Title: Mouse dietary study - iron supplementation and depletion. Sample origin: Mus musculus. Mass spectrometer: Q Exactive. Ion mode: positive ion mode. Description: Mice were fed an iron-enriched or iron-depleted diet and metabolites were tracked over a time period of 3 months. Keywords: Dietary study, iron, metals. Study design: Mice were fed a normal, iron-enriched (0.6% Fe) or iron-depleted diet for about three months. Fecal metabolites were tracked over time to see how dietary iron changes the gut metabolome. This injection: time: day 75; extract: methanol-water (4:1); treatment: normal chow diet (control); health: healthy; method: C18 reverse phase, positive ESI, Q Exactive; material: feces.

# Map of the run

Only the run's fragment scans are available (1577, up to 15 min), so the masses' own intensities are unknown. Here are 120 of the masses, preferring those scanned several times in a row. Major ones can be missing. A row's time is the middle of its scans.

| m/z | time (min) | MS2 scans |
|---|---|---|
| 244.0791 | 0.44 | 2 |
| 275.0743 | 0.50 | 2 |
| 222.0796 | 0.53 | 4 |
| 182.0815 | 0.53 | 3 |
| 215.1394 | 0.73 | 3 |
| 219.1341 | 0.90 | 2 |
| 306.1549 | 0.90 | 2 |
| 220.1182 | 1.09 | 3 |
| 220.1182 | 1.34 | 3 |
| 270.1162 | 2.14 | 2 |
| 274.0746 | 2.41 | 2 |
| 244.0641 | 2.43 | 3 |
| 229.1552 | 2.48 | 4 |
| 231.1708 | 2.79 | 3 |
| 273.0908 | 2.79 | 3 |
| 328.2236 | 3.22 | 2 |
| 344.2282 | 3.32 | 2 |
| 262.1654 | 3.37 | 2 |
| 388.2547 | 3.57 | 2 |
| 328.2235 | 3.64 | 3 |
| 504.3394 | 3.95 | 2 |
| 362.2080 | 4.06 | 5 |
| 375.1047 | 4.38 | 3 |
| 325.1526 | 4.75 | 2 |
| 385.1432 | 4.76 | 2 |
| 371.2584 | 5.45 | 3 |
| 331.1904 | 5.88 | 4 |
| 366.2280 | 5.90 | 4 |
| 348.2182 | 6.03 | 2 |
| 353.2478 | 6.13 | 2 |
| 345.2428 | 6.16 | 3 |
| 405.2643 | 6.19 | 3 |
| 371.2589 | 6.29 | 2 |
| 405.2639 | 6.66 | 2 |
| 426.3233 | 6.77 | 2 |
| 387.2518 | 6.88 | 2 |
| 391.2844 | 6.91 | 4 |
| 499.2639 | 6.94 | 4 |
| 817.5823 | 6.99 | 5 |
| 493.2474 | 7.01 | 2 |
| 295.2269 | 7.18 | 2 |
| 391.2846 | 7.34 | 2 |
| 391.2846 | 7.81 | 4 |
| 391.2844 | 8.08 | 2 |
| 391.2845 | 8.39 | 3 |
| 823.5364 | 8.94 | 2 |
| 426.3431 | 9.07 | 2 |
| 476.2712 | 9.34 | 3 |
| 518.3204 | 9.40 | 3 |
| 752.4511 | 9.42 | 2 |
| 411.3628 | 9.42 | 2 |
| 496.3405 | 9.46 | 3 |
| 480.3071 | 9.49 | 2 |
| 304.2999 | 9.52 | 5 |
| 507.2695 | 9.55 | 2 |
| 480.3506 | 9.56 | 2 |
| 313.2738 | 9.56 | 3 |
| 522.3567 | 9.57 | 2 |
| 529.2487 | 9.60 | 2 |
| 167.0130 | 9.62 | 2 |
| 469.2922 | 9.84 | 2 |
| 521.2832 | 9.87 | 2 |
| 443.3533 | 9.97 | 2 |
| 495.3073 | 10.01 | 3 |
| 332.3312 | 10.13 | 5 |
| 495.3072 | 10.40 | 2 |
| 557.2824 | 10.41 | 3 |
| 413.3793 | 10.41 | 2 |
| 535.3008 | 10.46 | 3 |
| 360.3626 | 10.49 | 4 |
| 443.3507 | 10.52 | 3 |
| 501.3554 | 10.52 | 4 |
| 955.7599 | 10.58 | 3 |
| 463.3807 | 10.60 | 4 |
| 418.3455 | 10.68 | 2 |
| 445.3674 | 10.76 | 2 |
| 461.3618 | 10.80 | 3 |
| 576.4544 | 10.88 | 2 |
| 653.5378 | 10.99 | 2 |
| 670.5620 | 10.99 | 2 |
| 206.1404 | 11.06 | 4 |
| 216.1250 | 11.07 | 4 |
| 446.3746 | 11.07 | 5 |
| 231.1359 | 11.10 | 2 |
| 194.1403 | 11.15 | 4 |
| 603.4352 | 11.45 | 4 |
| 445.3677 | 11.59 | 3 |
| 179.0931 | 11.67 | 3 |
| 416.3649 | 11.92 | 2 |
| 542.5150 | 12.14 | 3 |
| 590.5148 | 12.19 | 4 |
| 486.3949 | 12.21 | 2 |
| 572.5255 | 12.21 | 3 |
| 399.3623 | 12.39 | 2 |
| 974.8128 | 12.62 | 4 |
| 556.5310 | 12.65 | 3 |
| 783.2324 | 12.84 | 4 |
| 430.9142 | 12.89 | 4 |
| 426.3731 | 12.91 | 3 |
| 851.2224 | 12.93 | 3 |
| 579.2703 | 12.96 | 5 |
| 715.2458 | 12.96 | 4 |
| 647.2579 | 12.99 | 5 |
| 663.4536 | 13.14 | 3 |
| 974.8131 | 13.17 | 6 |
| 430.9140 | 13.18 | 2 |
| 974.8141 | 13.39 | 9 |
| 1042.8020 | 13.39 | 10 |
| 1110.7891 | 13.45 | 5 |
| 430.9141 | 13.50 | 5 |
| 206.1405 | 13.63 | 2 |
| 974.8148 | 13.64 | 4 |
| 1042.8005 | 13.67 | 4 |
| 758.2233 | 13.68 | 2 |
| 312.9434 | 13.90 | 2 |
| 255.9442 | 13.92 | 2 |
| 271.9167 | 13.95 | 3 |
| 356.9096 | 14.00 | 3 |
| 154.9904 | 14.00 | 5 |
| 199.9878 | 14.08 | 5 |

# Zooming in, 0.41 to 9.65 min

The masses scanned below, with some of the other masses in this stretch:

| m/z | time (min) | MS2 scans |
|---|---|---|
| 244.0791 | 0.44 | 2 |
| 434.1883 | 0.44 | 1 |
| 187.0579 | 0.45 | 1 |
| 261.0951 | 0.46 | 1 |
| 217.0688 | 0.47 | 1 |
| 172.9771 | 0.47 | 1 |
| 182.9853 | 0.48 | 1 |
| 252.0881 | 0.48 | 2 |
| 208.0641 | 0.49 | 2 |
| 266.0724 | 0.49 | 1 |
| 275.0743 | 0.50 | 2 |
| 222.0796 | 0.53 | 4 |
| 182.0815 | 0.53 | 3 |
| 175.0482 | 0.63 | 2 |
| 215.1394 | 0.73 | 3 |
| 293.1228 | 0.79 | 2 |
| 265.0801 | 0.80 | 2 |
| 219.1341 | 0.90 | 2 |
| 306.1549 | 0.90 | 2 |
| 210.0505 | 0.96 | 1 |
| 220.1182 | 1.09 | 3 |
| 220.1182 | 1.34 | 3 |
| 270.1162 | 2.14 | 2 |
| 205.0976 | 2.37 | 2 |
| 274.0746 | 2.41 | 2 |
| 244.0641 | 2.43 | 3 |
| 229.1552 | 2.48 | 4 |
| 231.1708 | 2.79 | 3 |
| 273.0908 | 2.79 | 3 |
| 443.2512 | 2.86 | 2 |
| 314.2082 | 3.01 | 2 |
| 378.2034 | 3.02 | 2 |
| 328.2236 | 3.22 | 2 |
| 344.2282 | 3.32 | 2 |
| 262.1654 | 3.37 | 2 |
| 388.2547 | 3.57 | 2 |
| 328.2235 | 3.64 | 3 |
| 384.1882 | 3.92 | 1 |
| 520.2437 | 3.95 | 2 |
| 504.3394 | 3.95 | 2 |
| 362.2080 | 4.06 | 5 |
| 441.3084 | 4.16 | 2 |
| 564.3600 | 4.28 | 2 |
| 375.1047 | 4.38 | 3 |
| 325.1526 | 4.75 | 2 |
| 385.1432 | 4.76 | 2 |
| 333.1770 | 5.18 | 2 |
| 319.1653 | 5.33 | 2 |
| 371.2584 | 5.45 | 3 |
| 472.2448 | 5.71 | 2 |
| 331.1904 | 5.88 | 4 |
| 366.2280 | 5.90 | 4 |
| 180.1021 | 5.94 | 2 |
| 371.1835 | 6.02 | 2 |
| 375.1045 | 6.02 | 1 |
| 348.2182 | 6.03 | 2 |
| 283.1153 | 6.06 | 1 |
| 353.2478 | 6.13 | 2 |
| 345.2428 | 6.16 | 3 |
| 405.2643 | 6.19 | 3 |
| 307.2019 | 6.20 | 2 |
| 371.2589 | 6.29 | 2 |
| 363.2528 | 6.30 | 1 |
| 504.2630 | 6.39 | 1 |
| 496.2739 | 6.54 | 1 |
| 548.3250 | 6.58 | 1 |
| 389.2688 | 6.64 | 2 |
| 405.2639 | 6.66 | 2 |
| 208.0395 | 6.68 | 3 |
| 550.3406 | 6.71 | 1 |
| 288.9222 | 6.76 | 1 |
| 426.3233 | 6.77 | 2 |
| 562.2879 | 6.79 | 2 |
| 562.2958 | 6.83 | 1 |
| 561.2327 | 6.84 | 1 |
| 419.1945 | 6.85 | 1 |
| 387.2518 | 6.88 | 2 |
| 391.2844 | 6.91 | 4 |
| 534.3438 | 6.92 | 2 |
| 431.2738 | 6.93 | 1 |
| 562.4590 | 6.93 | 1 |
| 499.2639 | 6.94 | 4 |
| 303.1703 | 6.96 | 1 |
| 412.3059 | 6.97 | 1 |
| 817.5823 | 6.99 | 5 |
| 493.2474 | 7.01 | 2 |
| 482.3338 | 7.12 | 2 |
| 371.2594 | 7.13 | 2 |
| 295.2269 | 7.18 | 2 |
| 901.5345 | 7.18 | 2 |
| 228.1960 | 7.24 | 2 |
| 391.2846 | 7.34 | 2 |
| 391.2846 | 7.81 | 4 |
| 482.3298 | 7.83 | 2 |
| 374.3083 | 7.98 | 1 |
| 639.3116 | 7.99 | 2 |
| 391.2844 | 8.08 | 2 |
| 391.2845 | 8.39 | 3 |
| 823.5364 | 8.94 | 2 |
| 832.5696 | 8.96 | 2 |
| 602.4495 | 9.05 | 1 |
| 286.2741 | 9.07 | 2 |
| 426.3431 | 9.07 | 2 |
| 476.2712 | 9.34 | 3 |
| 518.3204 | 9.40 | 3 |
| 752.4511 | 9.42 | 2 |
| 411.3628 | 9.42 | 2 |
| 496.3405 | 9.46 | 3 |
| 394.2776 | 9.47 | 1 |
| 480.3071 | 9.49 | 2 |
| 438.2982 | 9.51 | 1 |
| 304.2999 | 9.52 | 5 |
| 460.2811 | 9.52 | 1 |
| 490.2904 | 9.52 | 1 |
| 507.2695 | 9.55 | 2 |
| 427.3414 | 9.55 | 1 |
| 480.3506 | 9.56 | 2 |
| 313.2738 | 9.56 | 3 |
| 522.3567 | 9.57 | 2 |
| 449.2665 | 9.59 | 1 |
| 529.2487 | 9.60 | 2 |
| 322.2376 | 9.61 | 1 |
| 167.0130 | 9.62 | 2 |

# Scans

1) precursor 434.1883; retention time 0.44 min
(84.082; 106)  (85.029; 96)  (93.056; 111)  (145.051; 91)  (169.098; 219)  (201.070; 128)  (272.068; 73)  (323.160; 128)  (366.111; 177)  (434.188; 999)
Low-mass fragments fit 93.056 C3H9O3+, 85.029 C4H5O2+, 84.082 C5H10N+.

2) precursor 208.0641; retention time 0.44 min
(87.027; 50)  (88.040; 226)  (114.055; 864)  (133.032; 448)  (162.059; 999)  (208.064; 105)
[M+H]+ of C7H13NO4S, probably 2-(carboxymethylamino)-4-methylsulfanylbutanoic acid, CSCCC(NCC(=O)O)C(=O)O. Likely class: Carboxylic acids and derivatives.
Ranked candidates for C7H13NO4S [M+H]+:
2-(carboxymethylamino)-4-methylsulfanylbutanoic acid, CSCCC(NCC(=O)O)C(=O)O, p=0.74
other, p=0.26
Peak formulas, by exact mass:
87.027 = C4H7S+ loss of C3H7NO4
88.040 = C3H6NO2+ loss of C4H8O2S
114.055 = C5H8NO2+ loss of C2H6O2S
133.032 = C5H9O2S+ from *C(CCSC)C(=O)O
162.059 = C6H12NO2S+ loss of CH2O2
208.064 = C7H14NO4S+ (precursor)

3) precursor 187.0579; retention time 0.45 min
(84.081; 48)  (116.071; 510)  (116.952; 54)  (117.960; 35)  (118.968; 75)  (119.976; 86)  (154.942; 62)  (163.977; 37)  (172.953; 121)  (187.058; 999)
Ion formula probably C6H12NaO5+.

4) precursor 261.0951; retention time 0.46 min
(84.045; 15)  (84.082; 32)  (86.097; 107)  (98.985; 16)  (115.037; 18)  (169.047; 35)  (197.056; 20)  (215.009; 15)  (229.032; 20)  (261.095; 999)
Losses from the precursor: C6H10O4 to 115.037. Low-mass fragments fit 86.097 C5H12N+, 84.082 C5H10N+, 84.045 C4H6NO+.

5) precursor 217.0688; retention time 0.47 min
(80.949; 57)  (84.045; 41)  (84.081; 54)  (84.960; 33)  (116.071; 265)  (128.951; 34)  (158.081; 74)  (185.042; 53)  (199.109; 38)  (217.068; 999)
Losses from the precursor: CH4O to 185.042. Low-mass fragments fit 84.045 C4H6NO+.

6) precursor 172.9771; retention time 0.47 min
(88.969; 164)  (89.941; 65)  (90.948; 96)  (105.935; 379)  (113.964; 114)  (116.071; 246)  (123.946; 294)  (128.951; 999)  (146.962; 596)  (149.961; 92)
Reads as inorganic or metal-containing ion.

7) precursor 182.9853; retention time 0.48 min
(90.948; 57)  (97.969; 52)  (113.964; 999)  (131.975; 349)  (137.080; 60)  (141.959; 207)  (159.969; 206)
Reads as inorganic or metal-containing ion.

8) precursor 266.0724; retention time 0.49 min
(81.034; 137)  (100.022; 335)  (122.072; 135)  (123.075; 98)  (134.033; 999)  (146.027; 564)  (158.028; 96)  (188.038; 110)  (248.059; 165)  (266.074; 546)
Low-mass fragments fit 122.072 C6H8N3+.

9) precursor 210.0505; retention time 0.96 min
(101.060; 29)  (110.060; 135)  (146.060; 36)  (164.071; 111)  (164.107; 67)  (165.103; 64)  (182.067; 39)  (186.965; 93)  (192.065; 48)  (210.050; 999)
Low-mass fragments fit 110.060 C6H8NO+.

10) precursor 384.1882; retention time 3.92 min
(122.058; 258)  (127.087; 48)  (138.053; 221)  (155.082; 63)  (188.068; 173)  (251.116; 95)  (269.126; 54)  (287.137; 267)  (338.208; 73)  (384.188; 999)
Unassigned.

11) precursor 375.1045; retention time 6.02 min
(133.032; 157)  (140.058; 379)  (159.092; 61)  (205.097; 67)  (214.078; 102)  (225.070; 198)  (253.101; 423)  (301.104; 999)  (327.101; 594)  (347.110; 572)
Likely formula C15H22N2O5S2 ([M+H]+, ion C15H23N2O5S2+). Likely class: Carboxylic acids and derivatives.
Peak formulas, by exact mass:
133.032 = C5H9O2S+
140.058 = C6H8N2O2+•
159.092 = C10H11N2+
205.097 = C11H13N2O2+ loss of C4H10O3S2
214.078 = C9H14N2O2S+•
225.070 = C10H13N2O2S+ loss of C5H10O3S
253.101 = C12H17N2O2S+ loss of C3H6O3S
301.104 = C13H21N2O2S2+ loss of C2H2O3
327.101 = C14H19N2O5S+ loss of CH4S
347.110 = C14H23N2O4S2+ loss of CO

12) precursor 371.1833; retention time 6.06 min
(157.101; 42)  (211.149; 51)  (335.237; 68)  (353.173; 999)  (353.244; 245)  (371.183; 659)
Ion formula probably C20H28NaO5+.
Peak formulas, by exact mass:
157.101 = C12H13+
211.149 = C16H19+ loss of C4H9NaO5
353.173 = C20H26NaO4+ loss of H2O
371.183 = C20H28NaO5+ (precursor)

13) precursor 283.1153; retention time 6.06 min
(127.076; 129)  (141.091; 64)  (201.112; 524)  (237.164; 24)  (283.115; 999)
Ion formula probably C12H20NaO6+.
Ranked candidates for C12H20O6 [M+Na]+:
COC1(C)CC(OC(C)=O)OC(C)C1OC(C)=O, p=0.10
2,2-bis(acetyloxymethyl)butyl acetate, CCC(COC(C)=O)(COC(C)=O)COC(C)=O, p=0.07
other, p=0.83
Peak formulas, by exact mass:
127.076 = C7H11O2+ loss of C5H9NaO4
141.091 = C8H13O2+ loss of C4H7NaO4
201.112 = C10H17O4+ loss of C2H3NaO2
283.115 = C12H20NaO6+ (precursor)

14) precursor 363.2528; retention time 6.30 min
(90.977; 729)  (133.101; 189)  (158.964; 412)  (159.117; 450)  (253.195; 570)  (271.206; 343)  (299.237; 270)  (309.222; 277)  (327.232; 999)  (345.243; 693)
Likely formula C22H34O4 ([M+H]+, ion C22H35O4+). Likely class: Steroids and steroid derivatives.
Ranked candidates:
Dinorhyocholic acid, CC(C(=O)O)C1CCC2C3C(O)C(O)C4CC(O)CCC4(C)C3CCC12C as [M+H-H2O]+, p=0.12
CC1C(=O)OC2CC3C4CCC5CC(O)C(O)CC5(C)C4CCC3(C)C21 as [M+H]+, p=0.09
CC(C(=O)O)C1CCC2C3CCC4CC(O)CCC4(C)C3C(=O)CC12C as [M+H]+, p=0.08
Dinoravicholic acid, CC(C(=O)O)C1C(O)CC2C3C(O)CC4CC(O)CCC4(C)C3CCC21C as [M+H-H2O]+, p=0.07
other, p=0.64
Peak formulas, by exact mass:
133.101 = C10H13+
159.117 = C12H15+
253.195 = C19H25+
271.206 = C19H27O+ loss of C3H8O3
299.237 = C21H31O+ loss of CH2O2 + H2O
309.222 = C22H29O+ loss of 3 H2O
327.232 = C22H31O2+ loss of 2 H2O
345.243 = C22H33O3+ loss of H2O

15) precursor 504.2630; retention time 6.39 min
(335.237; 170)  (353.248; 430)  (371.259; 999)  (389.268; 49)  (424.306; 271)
Ion formula probably C24H42NO8S+.

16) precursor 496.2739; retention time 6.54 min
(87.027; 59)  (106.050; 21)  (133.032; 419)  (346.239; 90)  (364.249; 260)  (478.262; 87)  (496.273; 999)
Formula candidates: C26H42NO6S+, score 0.63. If C26H42NO6S+: peaks explained: 364.249 C21H34NO4+, 346.239 C21H32NO3+, 133.032 C5H9O2S+, 106.050 C3H8NO3+, 87.027 C4H7S+.

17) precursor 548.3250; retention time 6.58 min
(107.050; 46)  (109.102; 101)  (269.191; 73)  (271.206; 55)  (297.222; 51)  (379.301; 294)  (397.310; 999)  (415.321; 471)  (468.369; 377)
The ion is C27H50NO8S+.

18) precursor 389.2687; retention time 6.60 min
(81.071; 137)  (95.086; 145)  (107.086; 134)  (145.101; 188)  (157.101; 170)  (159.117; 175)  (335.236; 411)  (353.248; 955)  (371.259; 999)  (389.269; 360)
Likely formula C24H40O6 ([M+H-2H2O]+, ion C24H37O4+). Likely class: Steroids and steroid derivatives.
Ranked candidates:
3beta,7alpha,12alpha-Trihydroxychol-5-en-24-oic Acid, CC(CCC(=O)O)C1CCC2C3C(O)C=C4CC(O)CCC4(C)C3CC(O)C12C as [M+H-H2O]+, p=0.11
CC(CCC(=O)O)C1CCC2C3C(O)C(O)C4CC(O)CCC4(C)C3CC(O)C12C as [M+H-2H2O]+, p=0.05
CC(CCC(=O)O)C1CCC2C3C(=O)C(O)C4CC(O)CCC4(C)C3CCC12C as [M+H-H2O]+, p=0.04
other, p=0.80
Peak formulas, by exact mass:
81.071 = C6H9+
95.086 = C7H11+
107.086 = C8H11+
145.101 = C11H13+
159.117 = C12H15+
353.248 = C24H33O2+ loss of 2 H2O
371.259 = C24H35O3+ loss of H2O
389.269 = C24H37O4+ (precursor)

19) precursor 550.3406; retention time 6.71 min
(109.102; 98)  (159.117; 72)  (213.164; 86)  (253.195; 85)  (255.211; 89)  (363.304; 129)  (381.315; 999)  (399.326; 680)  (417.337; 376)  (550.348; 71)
Likely formula C27H48O8S ([M+NH4]+, ion C27H52NO8S+).

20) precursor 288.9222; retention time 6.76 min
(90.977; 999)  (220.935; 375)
Reads as inorganic or metal-containing ion.

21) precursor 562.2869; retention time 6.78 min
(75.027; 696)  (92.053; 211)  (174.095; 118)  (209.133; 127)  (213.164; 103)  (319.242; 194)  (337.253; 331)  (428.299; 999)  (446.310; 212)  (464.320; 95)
Likely formula C27H47NO7S2 ([M+H]+, ion C27H48NO7S2+). Likely class: Steroids and steroid derivatives.
Ranked candidates for C27H47NO7S2 [M+H]+:
CSCCNC(=O)CCC(C)C1CCC2C3C(O)CC4CC(OS(=O)(=O)O)CCC4(C)C3CC(O)C12C (in silico), p=0.15
CSCCNC(=O)CCC(C)C1CCC2C3C(OS(=O)(=O)O)CC4CC(O)CCC4(C)C3CC(O)C12C (in silico), p=0.04
other, p=0.81
Peak formulas, by exact mass:
75.027 = C3H7S+
92.053 = C3H10NS+
174.095 = C8H16NOS+
209.133 = C16H17+
213.164 = C16H21+
319.242 = C24H31+
337.253 = C24H33O+
464.320 = C27H46NO3S+ loss of H2O4S

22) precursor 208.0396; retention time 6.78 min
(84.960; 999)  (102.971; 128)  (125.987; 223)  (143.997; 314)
Likely calcium adduct ion: CaC7H10N3O2+.

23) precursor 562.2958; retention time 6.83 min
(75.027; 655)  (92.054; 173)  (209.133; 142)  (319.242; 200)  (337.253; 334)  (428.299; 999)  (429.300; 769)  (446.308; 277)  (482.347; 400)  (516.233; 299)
Unassigned.

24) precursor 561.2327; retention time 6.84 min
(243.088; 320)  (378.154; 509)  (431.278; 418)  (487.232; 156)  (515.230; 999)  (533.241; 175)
Losses from the precursor: CO to 533.241, CH2O2 to 515.230, C2H2O3 to 487.232.

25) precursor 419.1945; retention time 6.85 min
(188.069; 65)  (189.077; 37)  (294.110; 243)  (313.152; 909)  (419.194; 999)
Ion formula probably C23H28N2NaO4+.
Peak formulas, by exact mass:
188.069 = C9H11NNaO2+
294.110 = C16H17NNaO3+ loss of C7H11NO
313.152 = C16H22N2NaO3+ loss of C7H6O
419.194 = C23H28N2NaO4+ (precursor)

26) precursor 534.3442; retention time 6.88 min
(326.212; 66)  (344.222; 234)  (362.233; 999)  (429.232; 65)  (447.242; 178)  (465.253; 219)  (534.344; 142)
Unknown.

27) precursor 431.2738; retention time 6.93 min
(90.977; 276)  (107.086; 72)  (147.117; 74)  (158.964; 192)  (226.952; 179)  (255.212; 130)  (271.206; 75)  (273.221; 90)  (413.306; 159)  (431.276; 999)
Low-mass fragments fit 147.117 C11H15+, 107.086 C8H11+.

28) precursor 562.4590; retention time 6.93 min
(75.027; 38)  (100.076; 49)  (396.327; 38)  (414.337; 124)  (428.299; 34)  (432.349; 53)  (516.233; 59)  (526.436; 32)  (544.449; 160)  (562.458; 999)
Likely formula C33H59N3O4 ([M+H]+, ion C33H60N3O4+). Likely class: Steroids and steroid derivatives. This scan alone may not settle the call.
Ranked candidates for C33H59N3O4 [M+H]+:
CC(=O)NCCCCNCCCNC(=O)CCC(C)C1CCC2C3CCC4CC(O)CCC4(C)C3CC(O)C12C, p=0.26
CC(=O)NCCCCNCCCNC(=O)CCC(C)C1CCC2C3CC(O)C4CC(O)CCC4(C)C3CCC12C, p=0.11
N-acetyl-spermidine-CDCA, CC(=O)NCCCCNCCCNC(=O)CCC(C)C1CCC2C3C(O)CC4CC(O)CCC4(C)C3CCC12C, p=0.04
CC(=O)NCCCNCCCCNC(=O)CCC(C)C1CCC2C3CCC4CC(O)CCC4(C)C3CC(O)C12C (in silico), p=0.04
other, p=0.55
Peak formulas, by exact mass:
100.076 = C5H10NO+
414.337 = C27H44NO2+ loss of C6H16N2O2
432.349 = C27H46NO3+ loss of C6H14N2O
544.449 = C33H58N3O3+ loss of H2O
562.458 = C33H60N3O4+ (precursor)

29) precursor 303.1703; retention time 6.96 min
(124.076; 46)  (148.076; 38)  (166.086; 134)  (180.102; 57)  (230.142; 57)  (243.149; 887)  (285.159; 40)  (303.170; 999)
Tentatively CCC1=C(C)C(=O)NC1=Cc1[nH]c(C)c(CCC(=O)O)c1C or a related isomer (C17H22N2O3, [M+H]+). Likely class: Tetrapyrroles and derivatives.
Ranked candidates for C17H22N2O3 [M+H]+:
CCC1=C(C)C(=O)NC1=Cc1[nH]c(C)c(CCC(=O)O)c1C, p=0.29
CCC1=C(CC)C(=Cc2[nH]cc(CCC(=O)O)c2C)NC1=O, p=0.05
CCC1=C(C)C(=O)NC1=Cc1cc(C)c(CCCC(=O)O)[nH]1, p=0.04
other, p=0.62
Peak formulas, by exact mass:
124.076 = C7H10NO+ loss of C10H13NO2
148.076 = C9H10NO+ loss of C8H13NO2
166.086 = C9H12NO2+ loss of C8H11NO
180.102 = C10H14NO2+ loss of C7H9NO
243.149 = C15H19N2O+ loss of C2H4O2
303.170 = C17H23N2O3+ (precursor)

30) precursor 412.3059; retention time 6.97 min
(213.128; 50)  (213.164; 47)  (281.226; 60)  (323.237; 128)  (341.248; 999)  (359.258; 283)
[M+NH4]+ of C23H38O5; best candidate, uncertain: Norcholic acid, CC(CC(=O)O)C1CCC2C3C(O)CC4CC(O)CCC4(C)C3CC(O)C12C. Likely class: Steroids and steroid derivatives.
Ranked candidates for C23H38O5 [M+NH4]+:
Norcholic acid, CC(CC(=O)O)C1CCC2C3C(O)CC4CC(O)CCC4(C)C3CC(O)C12C, p=0.53
CC(CCC(=O)O)C1CCC2C1C(O)CC1C2C(O)CC2CC(O)CCC21C, p=0.08
CC(CCC(=O)O)C1CCC2C3C(O)CC4CC(O)CCC4C3CC(O)C12C, p=0.05
Noravicholic acid, CC(CC(=O)O)C1C(O)CC2C3C(O)CC4CC(O)CCC4(C)C3CCC21C, p=0.04
CC(CCC(=O)O)C1C(O)CC2C1CCC1C2C(O)CC2CC(O)CCC21C, p=0.04
other, p=0.26
Peak formulas, by exact mass:
213.128 = C15H17O+
213.164 = C16H21+
323.237 = C23H31O+
341.248 = C23H33O2+
359.258 = C23H35O3+ loss of 2 H2O + NH3

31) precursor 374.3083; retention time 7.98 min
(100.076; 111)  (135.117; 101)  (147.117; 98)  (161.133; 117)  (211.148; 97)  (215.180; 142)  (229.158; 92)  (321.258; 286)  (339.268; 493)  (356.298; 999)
Losses from the precursor: H2O to 356.298. Low-mass fragments fit 161.133 C12H17+, 147.117 C11H15+, 135.117 C10H15+, 100.076 C5H10NO+.

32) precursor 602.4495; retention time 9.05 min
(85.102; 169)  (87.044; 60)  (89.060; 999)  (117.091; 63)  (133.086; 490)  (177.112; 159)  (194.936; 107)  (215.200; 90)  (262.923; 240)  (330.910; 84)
[M+NH4]+ of C29H60O11; best candidate, uncertain: CCCCCCCCCOCCOCCOCCOCCOCCOCCOCCOCCOCCOCCO. Likely class: Organooxygen compounds.
Ranked candidates for C29H60O11 [M+NH4]+:
CCCCCCCCCOCCOCCOCCOCCOCCOCCOCCOCCOCCOCCO, p=0.57
other, p=0.43
Peak formulas, by exact mass:
85.102 = C6H13+
87.044 = C4H7O2+
89.060 = C4H9O2+
117.091 = C6H13O2+
133.086 = C6H13O3+
177.112 = C8H17O4+
215.200 = C13H27O2+

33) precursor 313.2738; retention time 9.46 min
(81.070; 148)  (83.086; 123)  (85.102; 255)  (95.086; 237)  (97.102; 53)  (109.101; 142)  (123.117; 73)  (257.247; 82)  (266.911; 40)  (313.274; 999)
Likely the lipid MG 16:0 (C19H38O4, [M+H-H2O]+).
Peak formulas, by exact mass:
81.070 = C6H9+
83.086 = C6H11+
85.102 = C6H13+
95.086 = C7H11+
97.102 = C7H13+
109.101 = C8H13+
123.117 = C9H15+ loss of C10H22O3
313.274 = C19H37O3+ (precursor)

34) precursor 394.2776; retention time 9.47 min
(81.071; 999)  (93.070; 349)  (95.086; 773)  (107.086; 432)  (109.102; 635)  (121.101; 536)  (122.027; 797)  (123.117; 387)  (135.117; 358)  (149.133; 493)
[M+H]+ of C23H39NO2S; best candidate, uncertain: S-geranylgeranyl-cysteine, CC(C)=CCCC(C)=CCCC(C)=CCCC(C)=CCSCC(N)C(=O)O. Likely class: Prenol lipids.
Ranked candidates for C23H39NO2S [M+H]+:
S-geranylgeranyl-cysteine, CC(C)=CCCC(C)=CCCC(C)=CCCC(C)=CCSCC(N)C(=O)O, p=0.59
CC(C)=CCCC(C)=CCC(C=C(C)CCC=C(C)C)SCC(N)C(=O)O, p=0.06
CC(C)=CCCC(C)=CCCC(C)=CCCC(C)=CCNC(CS)C(=O)O, p=0.05
CC(C)=CCCC(C)=CCCC(C)=CCCC(C)=CCOC(=O)C(N)CS, p=0.03
other, p=0.27
Peak formulas, by exact mass:
81.071 = C6H9+
93.070 = C7H9+
95.086 = C7H11+
107.086 = C8H11+
109.102 = C8H13+
121.101 = C9H13+
122.027 = C3H8NO2S+
123.117 = C9H15+
135.117 = C10H15+
149.133 = C11H17+

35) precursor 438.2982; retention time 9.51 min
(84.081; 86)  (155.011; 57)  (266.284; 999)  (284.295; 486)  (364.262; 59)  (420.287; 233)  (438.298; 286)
C21H44NO6P, seen as [M+H]+: LPE O-16:1. (ether lysophosphatidylethanolamine).
Peak formulas, by exact mass:
84.081 = C5H10N+
155.011 = C3H8O5P+
266.284 = C18H36N+ loss of C3H9O6P
284.295 = C18H38NO+ loss of C3H7O5P
364.262 = C18H39NO4P+ loss of C3H6O2
420.287 = C21H43NO5P+ loss of H2O
438.298 = C21H45NO6P+ (precursor)

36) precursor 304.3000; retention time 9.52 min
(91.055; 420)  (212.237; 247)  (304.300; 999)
Benzododecinium, CCCCCCCCCCCC[N+](C)(C)Cc1ccccc1 or a close isomer (C21H38N, [M]+). Likely class: Benzene and substituted derivatives.
Peak formulas, by exact mass:
91.055 = C7H7+
212.237 = C14H30N+ loss of C7H8
304.300 = C21H38N+ (precursor)

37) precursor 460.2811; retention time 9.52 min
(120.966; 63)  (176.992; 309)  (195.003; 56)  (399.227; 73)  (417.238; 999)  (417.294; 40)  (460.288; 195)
Appears at about the same time as scan 35, and the two masses fit one molecule, C21H44NO6P, as [M+H]+ there and [M+Na]+ here. A weak lead: LPE O-16:1, C21H44NO6P, [M+Na]+.
Peak formulas, by exact mass:
176.992 = C3H7NaO5P+
195.003 = C3H9NaO6P+
399.227 = C19H37NaO5P+ loss of C2H7NO
417.238 = C19H39NaO6P+ loss of C2H5N

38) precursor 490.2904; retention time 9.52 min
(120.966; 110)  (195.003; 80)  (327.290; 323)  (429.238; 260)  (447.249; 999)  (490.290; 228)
A weak lead: LPE 17:0, C22H46NO7P, [M+Na]+.
Peak formulas, by exact mass:
195.003 = C3H9NaO6P+
327.290 = C20H39O3+ loss of C2H7NNaO4P
429.238 = C20H39NaO6P+ loss of C2H7NO
447.249 = C20H41NaO7P+ loss of C2H5N
490.290 = C22H46NNaO7P+ (precursor)

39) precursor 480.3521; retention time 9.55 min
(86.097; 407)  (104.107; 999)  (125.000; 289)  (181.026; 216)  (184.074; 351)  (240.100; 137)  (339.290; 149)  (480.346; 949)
Low-mass fragments fit 104.107 C5H14NO+, 86.097 C5H12N+.

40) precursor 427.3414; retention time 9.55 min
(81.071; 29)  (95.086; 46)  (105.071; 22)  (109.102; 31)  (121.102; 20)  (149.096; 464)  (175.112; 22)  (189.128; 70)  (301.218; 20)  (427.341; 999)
Ion formula probably C25H47O5+. Another ion of the same compound would help confirm this.
Peak formulas, by exact mass:
81.071 = C6H9+
95.086 = C7H11+
105.071 = C8H9+
109.102 = C8H13+
121.102 = C9H13+
149.096 = C10H13O+
175.112 = C12H15O+
189.128 = C13H17O+
427.341 = C25H47O5+ (precursor)

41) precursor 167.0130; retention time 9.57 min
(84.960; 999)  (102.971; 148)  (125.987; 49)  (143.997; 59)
Reads as inorganic or metal-containing ion.

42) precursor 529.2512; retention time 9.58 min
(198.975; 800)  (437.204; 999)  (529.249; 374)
Formula candidates: C23H47O7P2S+, score 0.73; C23H37N4O10+, score 0.26. Top candidate: [M+H]+ of C23H46O7P2S. If C23H47O7P2S+: fragment formulas: 437.204 C20H39O4P2S+, 198.975 C4H9O3P2S+.

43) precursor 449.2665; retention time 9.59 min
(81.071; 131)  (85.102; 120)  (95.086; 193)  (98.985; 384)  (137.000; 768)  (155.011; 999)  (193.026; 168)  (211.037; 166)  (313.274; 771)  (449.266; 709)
Low-mass fragments fit 95.086 C7H11+, 85.102 C6H13+, 81.071 C6H9+. Formula candidates: C22H42O7P+, score 0.45.

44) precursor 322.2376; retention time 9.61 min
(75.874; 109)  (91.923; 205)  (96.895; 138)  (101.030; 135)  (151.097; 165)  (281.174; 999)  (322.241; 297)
Ion formula probably C19H32NO3+.

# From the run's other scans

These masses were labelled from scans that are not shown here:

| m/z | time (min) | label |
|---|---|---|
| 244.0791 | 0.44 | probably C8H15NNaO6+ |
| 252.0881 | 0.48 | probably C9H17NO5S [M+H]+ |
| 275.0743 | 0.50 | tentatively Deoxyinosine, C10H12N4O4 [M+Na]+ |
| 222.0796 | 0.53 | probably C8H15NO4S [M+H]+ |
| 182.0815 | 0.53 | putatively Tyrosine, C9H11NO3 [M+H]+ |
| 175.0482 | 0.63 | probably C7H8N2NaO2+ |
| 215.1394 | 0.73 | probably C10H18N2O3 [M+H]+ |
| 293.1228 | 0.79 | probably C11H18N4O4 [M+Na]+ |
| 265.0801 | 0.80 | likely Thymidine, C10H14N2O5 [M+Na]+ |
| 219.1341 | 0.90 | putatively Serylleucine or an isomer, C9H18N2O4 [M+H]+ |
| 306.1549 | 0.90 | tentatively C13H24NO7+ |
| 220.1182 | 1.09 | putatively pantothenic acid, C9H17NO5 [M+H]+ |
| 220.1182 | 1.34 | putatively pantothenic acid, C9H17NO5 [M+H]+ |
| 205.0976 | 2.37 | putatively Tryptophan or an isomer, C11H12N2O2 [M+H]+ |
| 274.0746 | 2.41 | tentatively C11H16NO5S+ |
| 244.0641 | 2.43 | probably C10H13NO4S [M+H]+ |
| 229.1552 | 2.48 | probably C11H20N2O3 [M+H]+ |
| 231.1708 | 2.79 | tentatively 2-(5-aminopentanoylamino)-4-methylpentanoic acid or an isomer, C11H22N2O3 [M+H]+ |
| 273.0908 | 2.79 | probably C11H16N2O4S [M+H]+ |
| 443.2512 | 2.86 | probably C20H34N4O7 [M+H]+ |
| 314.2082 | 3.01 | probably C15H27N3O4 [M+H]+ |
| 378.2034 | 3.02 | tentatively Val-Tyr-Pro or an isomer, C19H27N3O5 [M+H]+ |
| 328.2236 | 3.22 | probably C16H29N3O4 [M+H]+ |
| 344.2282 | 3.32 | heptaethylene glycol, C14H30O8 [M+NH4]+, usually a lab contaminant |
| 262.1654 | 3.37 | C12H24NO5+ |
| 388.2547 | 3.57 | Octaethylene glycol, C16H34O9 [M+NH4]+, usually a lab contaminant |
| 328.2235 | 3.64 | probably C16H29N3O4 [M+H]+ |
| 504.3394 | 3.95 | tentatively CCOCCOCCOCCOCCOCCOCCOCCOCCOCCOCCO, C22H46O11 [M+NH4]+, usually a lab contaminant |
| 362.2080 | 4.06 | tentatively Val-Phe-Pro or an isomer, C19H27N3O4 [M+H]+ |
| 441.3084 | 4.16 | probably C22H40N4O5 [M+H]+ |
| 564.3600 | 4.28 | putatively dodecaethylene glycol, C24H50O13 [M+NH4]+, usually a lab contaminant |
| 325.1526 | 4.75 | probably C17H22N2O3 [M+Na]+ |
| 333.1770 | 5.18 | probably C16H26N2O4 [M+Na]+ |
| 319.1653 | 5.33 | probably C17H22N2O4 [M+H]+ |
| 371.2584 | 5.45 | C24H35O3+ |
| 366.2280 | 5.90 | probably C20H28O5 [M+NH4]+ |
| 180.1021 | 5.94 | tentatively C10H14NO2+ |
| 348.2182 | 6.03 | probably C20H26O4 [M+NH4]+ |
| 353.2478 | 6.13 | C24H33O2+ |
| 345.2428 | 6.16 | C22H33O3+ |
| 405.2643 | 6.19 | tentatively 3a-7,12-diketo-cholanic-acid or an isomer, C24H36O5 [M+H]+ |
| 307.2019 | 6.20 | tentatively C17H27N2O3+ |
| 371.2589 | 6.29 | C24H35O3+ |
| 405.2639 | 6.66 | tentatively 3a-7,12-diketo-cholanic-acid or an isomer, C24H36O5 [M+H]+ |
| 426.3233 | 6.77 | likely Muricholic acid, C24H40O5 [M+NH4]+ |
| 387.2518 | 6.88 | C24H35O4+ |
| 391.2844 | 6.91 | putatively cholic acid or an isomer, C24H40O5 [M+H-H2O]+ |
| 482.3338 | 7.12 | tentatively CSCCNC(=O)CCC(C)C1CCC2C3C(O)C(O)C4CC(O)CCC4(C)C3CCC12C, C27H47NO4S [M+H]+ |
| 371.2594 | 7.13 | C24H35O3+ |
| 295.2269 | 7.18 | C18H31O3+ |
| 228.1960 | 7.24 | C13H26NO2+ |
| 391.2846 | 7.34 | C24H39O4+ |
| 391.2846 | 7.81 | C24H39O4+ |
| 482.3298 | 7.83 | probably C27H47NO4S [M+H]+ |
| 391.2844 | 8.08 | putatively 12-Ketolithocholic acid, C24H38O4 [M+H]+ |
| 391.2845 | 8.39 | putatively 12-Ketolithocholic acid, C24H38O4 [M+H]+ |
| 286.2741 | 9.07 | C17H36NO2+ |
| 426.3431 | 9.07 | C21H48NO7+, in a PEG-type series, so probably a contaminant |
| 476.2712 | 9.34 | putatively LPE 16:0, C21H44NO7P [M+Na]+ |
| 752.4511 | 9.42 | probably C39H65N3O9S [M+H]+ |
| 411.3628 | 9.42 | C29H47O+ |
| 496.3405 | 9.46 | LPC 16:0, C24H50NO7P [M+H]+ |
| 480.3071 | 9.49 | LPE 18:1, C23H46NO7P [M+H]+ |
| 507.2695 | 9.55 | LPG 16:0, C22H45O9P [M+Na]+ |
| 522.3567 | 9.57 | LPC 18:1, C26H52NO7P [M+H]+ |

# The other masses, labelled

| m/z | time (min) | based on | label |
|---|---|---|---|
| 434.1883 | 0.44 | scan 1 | unassigned |
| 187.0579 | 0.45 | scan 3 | tentatively C6H12NaO5+ |
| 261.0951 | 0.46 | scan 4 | unassigned |
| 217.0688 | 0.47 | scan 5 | unassigned |
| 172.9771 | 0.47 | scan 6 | probably an inorganic or metal-containing ion |
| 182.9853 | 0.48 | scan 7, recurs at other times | probably an inorganic or metal-containing ion (perhaps background, or a peak's tail) |
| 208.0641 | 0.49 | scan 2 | likely 2-(carboxymethylamino)-4-methylsulfanylbutanoic acid, C7H13NO4S [M+H]+ |
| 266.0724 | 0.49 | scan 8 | unassigned |
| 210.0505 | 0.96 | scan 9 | unassigned |
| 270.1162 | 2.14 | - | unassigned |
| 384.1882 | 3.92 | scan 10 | unassigned |
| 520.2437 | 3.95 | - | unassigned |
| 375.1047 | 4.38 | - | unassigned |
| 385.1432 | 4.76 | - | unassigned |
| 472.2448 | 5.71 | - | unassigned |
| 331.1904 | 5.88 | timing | probably [M+H-H2O]+ of the molecule that gives 366.2280 (C20H28O5) |
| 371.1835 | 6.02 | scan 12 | tentatively C20H28NaO5+ |
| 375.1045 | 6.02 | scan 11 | probably C15H22N2O5S2 [M+H]+ |
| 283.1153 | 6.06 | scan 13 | tentatively C12H20NaO6+ |
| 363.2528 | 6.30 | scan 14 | probably C22H34O4 [M+H]+ |
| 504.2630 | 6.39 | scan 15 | tentatively C24H42NO8S+ |
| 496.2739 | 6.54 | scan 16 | unassigned |
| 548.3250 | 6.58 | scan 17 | probably C27H50NO8S+ |
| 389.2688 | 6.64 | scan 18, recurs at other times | probably C24H40O6 [M+H-2H2O]+ (perhaps background, or a peak's tail) |
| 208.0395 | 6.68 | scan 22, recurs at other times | probably a calcium adduct ion (perhaps background, or a peak's tail) |
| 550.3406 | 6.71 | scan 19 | probably C27H48O8S [M+NH4]+ |
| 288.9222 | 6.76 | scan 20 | probably an inorganic or metal-containing ion |
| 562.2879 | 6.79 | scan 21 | probably C27H47NO7S2 [M+H]+ |
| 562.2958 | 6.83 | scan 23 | unassigned |
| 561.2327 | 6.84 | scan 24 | unassigned |
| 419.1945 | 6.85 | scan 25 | tentatively C23H28N2NaO4+ |
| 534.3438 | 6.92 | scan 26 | unassigned |
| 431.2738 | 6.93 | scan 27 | unassigned |
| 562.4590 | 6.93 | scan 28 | probably C33H59N3O4 [M+H]+ |
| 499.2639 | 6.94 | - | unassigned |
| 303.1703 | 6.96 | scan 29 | tentatively CCC1=C(C)C(=O)NC1=Cc1[nH]c(C)c(CCC(=O)O)c1C or an isomer, C17H22N2O3 [M+H]+ |
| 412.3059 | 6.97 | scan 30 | tentatively Norcholic acid, C23H38O5 [M+NH4]+ |
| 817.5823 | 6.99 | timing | probably [2M+H]+ of the molecule that gives 391.2844 (putatively cholic acid or an isomer) |
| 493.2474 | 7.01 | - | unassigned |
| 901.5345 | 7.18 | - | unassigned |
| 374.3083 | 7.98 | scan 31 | unassigned |
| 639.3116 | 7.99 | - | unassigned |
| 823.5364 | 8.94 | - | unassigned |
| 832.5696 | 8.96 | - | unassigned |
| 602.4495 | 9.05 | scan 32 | tentatively CCCCCCCCCOCCOCCOCCOCCOCCOCCOCCOCCOCCOCCO, C29H60O11 [M+NH4]+, usually a lab contaminant |
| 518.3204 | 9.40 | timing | probably [M+Na]+ of the molecule that gives 496.3405 (LPC 16:0) |
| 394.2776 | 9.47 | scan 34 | tentatively S-geranylgeranyl-cysteine, C23H39NO2S [M+H]+ |
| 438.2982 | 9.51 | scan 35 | putatively LPE O-16:1, C21H44NO6P [M+H]+ |
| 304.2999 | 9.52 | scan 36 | Benzododecinium or an isomer, C21H38N [M]+, usually a lab contaminant |
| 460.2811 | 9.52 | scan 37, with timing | probably [M+Na]+ of the molecule that gives 438.2982 (putatively LPE O-16:1) |
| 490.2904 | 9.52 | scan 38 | tentatively LPE 17:0, C22H46NO7P [M+Na]+ |
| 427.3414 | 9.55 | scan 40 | tentatively C25H47O5+ |
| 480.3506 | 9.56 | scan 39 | unassigned |
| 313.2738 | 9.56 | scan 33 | likely MG 16:0, C19H38O4 [M+H-H2O]+ |
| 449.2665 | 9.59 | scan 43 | unassigned |
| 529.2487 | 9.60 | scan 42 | unassigned |
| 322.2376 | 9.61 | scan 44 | tentatively C19H32NO3+ |
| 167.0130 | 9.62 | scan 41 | probably an inorganic or metal-containing ion |

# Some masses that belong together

- At 5.90 min, 2 masses probably come from one molecule, C20H28O5: 366.2280 [M+NH4]+ and 331.1904 [M+H-H2O]+.
- At 6.91 min, 2 masses probably come from one molecule, putatively cholic acid or an isomer (C24H40O5): 391.2844 [M+H-H2O]+ and 817.5823 [2M+H]+.
- At 9.46 min, 2 masses probably come from one molecule, LPC 16:0 (C24H50NO7P): 496.3405 [M+H]+ and 518.3204 [M+Na]+.
- At 9.51 min, 2 masses probably come from one molecule, putatively LPE O-16:1 (C21H44NO6P): 438.2982 [M+H]+ and 460.2811 [M+Na]+.